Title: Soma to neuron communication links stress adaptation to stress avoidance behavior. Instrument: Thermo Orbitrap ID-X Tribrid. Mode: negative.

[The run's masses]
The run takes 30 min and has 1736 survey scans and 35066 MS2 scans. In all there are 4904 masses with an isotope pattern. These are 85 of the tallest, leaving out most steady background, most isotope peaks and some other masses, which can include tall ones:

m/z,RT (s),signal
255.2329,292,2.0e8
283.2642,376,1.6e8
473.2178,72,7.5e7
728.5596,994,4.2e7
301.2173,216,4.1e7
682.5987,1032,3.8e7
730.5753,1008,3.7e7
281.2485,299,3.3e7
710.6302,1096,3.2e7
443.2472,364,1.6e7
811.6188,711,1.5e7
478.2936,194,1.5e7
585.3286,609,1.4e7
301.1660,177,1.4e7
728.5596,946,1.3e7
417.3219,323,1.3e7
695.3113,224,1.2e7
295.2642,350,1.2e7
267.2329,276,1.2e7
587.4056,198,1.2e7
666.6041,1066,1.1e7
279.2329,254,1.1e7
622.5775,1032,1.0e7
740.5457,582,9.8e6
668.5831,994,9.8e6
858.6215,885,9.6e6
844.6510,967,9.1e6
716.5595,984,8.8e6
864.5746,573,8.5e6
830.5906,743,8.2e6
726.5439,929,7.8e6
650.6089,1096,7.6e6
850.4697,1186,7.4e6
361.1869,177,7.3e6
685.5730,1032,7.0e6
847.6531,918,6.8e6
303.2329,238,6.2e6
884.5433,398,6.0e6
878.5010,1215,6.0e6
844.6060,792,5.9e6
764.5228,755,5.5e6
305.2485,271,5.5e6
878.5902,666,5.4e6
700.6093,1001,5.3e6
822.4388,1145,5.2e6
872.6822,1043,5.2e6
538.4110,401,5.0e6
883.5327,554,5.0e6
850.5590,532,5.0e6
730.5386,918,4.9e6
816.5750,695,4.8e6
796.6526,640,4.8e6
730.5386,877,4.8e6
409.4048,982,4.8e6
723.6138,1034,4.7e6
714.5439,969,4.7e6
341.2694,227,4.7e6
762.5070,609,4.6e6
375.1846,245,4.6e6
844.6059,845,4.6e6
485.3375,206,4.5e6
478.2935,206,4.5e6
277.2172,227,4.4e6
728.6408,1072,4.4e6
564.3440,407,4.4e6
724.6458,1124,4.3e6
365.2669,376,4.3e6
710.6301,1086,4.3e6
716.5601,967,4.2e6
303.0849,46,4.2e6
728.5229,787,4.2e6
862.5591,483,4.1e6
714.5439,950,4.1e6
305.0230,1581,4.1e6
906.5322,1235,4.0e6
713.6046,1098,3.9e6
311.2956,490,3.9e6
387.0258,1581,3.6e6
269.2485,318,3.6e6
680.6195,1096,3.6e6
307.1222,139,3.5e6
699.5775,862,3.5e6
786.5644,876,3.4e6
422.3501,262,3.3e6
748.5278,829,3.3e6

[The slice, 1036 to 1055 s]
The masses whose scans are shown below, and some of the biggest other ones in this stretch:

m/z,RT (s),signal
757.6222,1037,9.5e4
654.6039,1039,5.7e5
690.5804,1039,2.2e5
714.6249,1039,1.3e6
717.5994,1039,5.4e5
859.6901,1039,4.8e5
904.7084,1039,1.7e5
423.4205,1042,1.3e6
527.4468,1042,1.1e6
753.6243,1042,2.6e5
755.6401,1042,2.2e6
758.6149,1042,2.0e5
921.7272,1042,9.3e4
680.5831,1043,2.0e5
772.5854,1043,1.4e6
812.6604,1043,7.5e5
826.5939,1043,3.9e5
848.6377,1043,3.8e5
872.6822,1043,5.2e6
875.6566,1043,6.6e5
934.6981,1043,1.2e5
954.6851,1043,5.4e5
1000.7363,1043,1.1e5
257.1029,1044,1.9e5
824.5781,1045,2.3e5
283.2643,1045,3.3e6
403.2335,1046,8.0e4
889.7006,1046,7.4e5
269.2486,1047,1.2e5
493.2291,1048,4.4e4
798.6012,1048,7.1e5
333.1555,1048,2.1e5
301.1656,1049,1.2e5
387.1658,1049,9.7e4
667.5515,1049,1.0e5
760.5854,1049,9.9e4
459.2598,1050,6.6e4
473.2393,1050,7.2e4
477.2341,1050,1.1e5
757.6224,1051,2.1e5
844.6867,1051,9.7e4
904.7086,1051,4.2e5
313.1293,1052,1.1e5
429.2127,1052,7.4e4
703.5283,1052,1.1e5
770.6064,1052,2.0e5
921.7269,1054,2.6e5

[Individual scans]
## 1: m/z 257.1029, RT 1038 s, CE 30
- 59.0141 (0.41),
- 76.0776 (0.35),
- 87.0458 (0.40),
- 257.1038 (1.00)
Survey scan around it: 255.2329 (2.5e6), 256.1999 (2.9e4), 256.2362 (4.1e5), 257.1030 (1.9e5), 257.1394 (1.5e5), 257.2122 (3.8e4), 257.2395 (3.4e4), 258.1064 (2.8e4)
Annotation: Ion formula C12H17O6-; adduct and structure open.
Possible structures for C12H18O6 [M-H]- (probability): 2-methyl-5,9-dioxo-3-propyl-1,4-dioxonane-2-carboxylic acid, CCCC1OC(=O)CCCC(=O)OC1(C)C(=O)O: 0.05; 8alpha-Acetoxy-5alpha-hydroxy-7-oxodecan-10-olide, CC(=O)OC1CC(C)OC(=O)CCC(O)CC1=O: 0.05; CC(=O)OCC1OC=CC(O)C1OC(=O)C(C)C: 0.04; none of these: 0.86
Annotated peaks: 59.0141 = C2H3O2-; 87.0458 = C4H7O2-; 257.1038 = precursor

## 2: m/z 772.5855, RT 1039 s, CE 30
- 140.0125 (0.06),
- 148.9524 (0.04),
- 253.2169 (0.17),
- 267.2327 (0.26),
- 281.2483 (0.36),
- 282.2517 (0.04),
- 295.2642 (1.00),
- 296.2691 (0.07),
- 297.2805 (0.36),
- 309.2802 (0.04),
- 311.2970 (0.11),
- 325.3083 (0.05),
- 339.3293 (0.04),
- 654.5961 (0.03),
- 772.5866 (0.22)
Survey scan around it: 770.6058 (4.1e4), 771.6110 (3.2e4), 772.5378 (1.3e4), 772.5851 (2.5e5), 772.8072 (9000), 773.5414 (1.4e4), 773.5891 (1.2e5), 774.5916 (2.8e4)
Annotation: Fragments are those of a phosphatidylethanolamine. Mass fits PE 19:0_19:1, C43H84NO8P, as [M-H]-. Chain lengths come from the fragments; sn-positions and double-bond positions are open.
Annotated peaks: 140.0125 = C2H7NO4P-; 253.2169 = C16H29O2-; 267.2327 = C17H31O2-; 281.2483 = C18H33O2-; 295.2642 = C19H35O2-; 297.2805 = C19H37O2-; 309.2802 = C20H37O2-; 772.5866 = precursor

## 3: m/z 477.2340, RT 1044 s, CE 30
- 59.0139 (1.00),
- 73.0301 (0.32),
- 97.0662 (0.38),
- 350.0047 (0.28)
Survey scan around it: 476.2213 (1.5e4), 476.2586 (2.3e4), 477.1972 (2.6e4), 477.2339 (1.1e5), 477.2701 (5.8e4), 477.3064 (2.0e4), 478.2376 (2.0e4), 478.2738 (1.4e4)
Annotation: Best ion formula, uncertain: C22H37O11-. The spectrum may be mixed.
Annotated peaks: 59.0139 = C2H3O2-; 73.0301 = C3H5O2-; 97.0662 = C6H9O-

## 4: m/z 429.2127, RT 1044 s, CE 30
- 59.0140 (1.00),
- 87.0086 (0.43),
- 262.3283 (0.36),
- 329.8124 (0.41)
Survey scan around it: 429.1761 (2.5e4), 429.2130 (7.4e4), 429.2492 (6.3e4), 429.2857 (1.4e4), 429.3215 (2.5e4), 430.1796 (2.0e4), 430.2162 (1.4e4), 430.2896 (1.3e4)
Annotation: Best ion formula, uncertain: C21H33O9-. A better scan would help confirm this. The spectrum may be mixed.
Annotated peaks: 59.0140 = C2H3O2-; 87.0086 = C3H3O3-

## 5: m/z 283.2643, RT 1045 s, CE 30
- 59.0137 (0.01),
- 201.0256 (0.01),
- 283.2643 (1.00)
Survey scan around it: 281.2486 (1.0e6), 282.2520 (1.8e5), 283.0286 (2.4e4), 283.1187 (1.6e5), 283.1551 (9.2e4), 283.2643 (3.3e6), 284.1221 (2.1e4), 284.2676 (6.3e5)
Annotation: Ion formula C18H35O2-; adduct and structure open.

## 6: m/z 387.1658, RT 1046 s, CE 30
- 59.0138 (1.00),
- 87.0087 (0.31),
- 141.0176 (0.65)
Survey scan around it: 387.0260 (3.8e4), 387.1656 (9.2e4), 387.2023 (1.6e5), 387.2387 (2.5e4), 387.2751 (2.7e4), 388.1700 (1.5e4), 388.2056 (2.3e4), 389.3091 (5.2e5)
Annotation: Best ion formula, uncertain: C18H27O9-. A better scan would help confirm this. The spectrum may be mixed.
Annotated peaks: 59.0138 = C2H3O2-; 87.0087 = C3H3O3-

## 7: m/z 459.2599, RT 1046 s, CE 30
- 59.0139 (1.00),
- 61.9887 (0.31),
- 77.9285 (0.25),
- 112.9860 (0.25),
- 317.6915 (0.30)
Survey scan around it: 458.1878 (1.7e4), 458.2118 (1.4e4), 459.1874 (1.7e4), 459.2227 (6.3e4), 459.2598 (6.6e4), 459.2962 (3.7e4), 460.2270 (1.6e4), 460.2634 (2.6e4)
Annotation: Best ion formula, uncertain: C23H39O9-. A better scan would help confirm this. Much of the strong signal is not assigned to this ion. The spectrum may be mixed.

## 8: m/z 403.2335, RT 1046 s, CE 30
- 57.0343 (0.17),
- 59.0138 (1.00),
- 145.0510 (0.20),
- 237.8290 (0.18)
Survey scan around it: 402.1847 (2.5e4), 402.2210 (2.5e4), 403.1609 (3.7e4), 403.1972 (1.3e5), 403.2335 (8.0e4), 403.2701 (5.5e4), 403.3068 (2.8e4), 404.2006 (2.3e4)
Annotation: Best ion formula, uncertain: C20H35O8-. The spectrum may be mixed.
Annotated peaks: 57.0343 = C3H5O-; 59.0138 = C2H3O2-; 145.0510 = C6H9O4-

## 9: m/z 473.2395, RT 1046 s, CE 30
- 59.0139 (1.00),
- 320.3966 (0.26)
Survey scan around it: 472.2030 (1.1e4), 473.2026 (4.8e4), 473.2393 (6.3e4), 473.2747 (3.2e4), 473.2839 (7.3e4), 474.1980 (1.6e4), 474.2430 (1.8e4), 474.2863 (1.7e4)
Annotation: Best ion formula, uncertain: C23H37O10-. A better scan would help confirm this. The spectrum may be mixed.
Annotated peaks: 59.0139 = C2H3O2-

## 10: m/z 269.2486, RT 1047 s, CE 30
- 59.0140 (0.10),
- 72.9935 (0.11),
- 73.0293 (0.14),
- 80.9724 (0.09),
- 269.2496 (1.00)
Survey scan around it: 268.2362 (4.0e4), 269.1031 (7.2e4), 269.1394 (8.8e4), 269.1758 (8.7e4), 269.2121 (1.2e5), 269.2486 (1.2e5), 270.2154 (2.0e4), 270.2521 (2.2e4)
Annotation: Ion formula C17H33O2-; adduct and structure open.
Annotated peaks: 59.0140 = C2H3O2-; 73.0293 = C3H5O2-; 269.2496 = precursor

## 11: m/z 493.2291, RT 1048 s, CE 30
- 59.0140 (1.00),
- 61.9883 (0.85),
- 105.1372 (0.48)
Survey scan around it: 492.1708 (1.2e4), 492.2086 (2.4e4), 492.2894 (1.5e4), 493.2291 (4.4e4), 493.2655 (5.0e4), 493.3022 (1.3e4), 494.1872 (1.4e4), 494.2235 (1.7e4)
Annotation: Best ion formula, uncertain: C22H37O12-. This ion alone may not settle the call. The spectrum may be mixed.

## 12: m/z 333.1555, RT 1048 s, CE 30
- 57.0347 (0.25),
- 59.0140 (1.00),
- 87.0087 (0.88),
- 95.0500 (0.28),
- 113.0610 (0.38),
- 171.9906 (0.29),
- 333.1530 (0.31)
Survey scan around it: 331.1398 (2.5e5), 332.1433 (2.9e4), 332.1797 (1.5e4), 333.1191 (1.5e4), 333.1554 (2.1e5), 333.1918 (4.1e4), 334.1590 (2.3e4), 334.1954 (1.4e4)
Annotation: Ion formula C15H25O8-; adduct and structure open.
Annotated peaks: 57.0347 = C3H5O-; 59.0140 = C2H3O2-; 87.0087 = C3H3O3-; 95.0500 = C6H7O-; 113.0610 = C6H9O2-; 333.1530 = precursor

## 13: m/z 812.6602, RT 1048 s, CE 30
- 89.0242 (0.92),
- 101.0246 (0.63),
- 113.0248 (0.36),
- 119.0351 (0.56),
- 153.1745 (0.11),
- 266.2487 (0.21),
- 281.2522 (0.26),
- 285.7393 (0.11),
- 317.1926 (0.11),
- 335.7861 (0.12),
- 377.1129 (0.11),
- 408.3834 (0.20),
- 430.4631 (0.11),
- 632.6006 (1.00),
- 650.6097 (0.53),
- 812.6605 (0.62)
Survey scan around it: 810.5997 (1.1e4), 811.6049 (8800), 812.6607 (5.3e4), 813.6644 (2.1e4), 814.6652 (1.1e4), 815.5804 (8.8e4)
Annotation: [M-H]- of HexCer 41:1;O3, C47H91NO9.
Annotated peaks: 89.0242 = C3H5O3-; 101.0246 = C4H5O3-; 113.0248 = C5H5O3-; 119.0351 = C4H7O4-; 266.2487 = C17H32NO-; 632.6006 = C41H78NO3-; 650.6097 = C41H80NO4-; 812.6605 = precursor

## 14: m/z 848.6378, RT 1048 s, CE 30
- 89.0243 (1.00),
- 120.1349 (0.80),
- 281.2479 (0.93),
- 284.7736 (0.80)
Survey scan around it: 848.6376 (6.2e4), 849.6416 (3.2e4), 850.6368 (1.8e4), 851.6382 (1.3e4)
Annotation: Comes out with scan 13, and together they fit one molecule, C47H91NO9, as [M-H]- there and [M+Cl]- here. Without that clue: Ion formula C46H91NO10P-; adduct and structure open.
Annotated peaks: 89.0243 = C3H5O3-; 281.2479 = C18H33O2-

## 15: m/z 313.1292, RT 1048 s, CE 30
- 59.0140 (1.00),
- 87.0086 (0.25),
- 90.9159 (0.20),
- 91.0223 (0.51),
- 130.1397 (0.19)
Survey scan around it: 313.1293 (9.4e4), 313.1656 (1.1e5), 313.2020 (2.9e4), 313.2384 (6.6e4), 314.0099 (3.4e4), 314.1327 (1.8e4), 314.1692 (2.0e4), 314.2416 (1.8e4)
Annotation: Ion formula C15H21O7-; adduct and structure open. This ion alone may not settle the call.
Annotated peaks: 59.0140 = C2H3O2-; 87.0086 = C3H3O3-

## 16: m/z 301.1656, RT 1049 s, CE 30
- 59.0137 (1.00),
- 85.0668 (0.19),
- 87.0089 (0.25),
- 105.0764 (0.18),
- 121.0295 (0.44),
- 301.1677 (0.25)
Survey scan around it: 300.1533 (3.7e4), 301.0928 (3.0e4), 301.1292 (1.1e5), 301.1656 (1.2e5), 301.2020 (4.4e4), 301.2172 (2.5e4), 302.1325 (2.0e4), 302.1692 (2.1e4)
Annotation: Ion formula C15H25O6-; adduct and structure open.
Annotated peaks: 59.0137 = C2H3O2-; 85.0668 = C5H9O-; 87.0089 = C3H3O3-; 121.0295 = C7H5O2-; 301.1677 = precursor

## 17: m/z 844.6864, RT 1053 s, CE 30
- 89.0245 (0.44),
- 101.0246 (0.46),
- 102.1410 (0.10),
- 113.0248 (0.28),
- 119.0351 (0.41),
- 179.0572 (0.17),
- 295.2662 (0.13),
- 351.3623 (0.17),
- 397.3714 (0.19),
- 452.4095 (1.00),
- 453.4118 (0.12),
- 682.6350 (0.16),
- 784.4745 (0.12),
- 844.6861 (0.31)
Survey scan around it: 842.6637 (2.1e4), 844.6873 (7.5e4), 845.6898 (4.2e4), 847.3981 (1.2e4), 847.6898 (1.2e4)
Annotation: Ion formula C48H94NO10-; adduct and structure open.
Annotated peaks: 89.0245 = C3H5O3-; 101.0246 = C4H5O3-; 113.0248 = C5H5O3-; 119.0351 = C4H7O4-; 351.3623 = C24H47O-; 397.3714 = C28H47N-•; 682.6350 = C42H84NO5-; 844.6861 = precursor

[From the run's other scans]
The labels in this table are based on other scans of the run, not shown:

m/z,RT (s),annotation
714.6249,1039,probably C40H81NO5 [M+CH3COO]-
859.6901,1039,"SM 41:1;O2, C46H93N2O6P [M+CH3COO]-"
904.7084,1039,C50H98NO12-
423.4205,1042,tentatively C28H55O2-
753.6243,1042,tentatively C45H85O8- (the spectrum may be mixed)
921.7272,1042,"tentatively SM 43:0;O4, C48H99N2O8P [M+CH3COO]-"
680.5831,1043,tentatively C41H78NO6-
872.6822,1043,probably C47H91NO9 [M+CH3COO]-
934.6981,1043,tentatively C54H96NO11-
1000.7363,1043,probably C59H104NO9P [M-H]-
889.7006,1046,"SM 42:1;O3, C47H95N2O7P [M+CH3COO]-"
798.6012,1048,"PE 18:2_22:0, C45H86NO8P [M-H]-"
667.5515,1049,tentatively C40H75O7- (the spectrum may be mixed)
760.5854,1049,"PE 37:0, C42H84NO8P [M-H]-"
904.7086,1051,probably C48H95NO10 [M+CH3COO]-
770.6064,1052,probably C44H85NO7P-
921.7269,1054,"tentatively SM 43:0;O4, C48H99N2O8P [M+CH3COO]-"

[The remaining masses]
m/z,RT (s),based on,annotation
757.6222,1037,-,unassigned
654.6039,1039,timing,probably [M-H]- of the molecule that gives 714.6249 (C40H81NO5)
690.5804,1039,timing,probably [M+Cl]- of the molecule that gives 714.6249 (C40H81NO5)
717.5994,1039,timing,probably [M+NO3]- of the molecule that gives 714.6249 (C40H81NO5)
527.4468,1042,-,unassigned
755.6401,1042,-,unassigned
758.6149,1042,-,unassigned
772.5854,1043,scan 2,"PE 19:0_19:1, C43H84NO8P [M-H]-"
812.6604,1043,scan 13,"HexCer 41:1;O3, C47H91NO9 [M-H]-"
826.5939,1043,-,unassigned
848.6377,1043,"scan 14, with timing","C46H91NO10P-, though it may just be [M+Cl]- of the molecule that gives 812.6604 (HexCer 41:1;O3)"
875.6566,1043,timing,probably [M+NO3]- of the molecule that gives 812.6604 (HexCer 41:1;O3)
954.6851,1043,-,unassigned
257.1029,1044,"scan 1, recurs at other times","C12H17O6- (perhaps background, or a peak's tail)"
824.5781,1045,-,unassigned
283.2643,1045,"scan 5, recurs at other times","probably C18H35O2- (perhaps background, or a peak's tail)"
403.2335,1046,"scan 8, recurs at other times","tentatively C20H35O8- (the spectrum may be mixed) (perhaps background, or a peak's tail)"
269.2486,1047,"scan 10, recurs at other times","C17H33O2- (perhaps background, or a peak's tail)"
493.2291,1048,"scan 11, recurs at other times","tentatively C22H37O12- (the spectrum may be mixed) (perhaps background, or a peak's tail)"
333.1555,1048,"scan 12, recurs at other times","C15H25O8- (perhaps background, or a peak's tail)"
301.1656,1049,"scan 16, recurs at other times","C15H25O6- (perhaps background, or a peak's tail)"
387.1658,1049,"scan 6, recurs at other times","tentatively C18H27O9- (the spectrum may be mixed) (perhaps background, or a peak's tail)"
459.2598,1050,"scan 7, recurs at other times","tentatively C23H39O9- (the spectrum may be mixed) (perhaps background, or a peak's tail)"
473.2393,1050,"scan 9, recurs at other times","tentatively C23H37O10- (the spectrum may be mixed) (perhaps background, or a peak's tail)"
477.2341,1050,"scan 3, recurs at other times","tentatively C22H37O11- (the spectrum may be mixed) (perhaps background, or a peak's tail)"
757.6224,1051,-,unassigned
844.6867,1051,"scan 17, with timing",probably [M-H]- of the molecule that gives 904.7086 (C48H95NO10)
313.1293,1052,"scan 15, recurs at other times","probably C15H21O7- (perhaps background, or a peak's tail)"
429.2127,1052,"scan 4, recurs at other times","tentatively C21H33O9- (the spectrum may be mixed) (perhaps background, or a peak's tail)"
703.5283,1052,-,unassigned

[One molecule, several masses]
- At 1039 s, 4 masses probably come from one molecule, C40H81NO5: 714.6249 [M+CH3COO]-, 654.6039 [M-H]-, 690.5804 [M+Cl]- and 717.5994 [M+NO3]-.
- At 1043 s, 2 masses probably come from one molecule, HexCer 41:1;O3 (C47H91NO9): 812.6604 [M-H]- and 875.6566 [M+NO3]-.
- At 1051 s, 2 masses probably come from one molecule, C48H95NO10: 904.7086 [M+CH3COO]- and 844.6867 [M-H]-.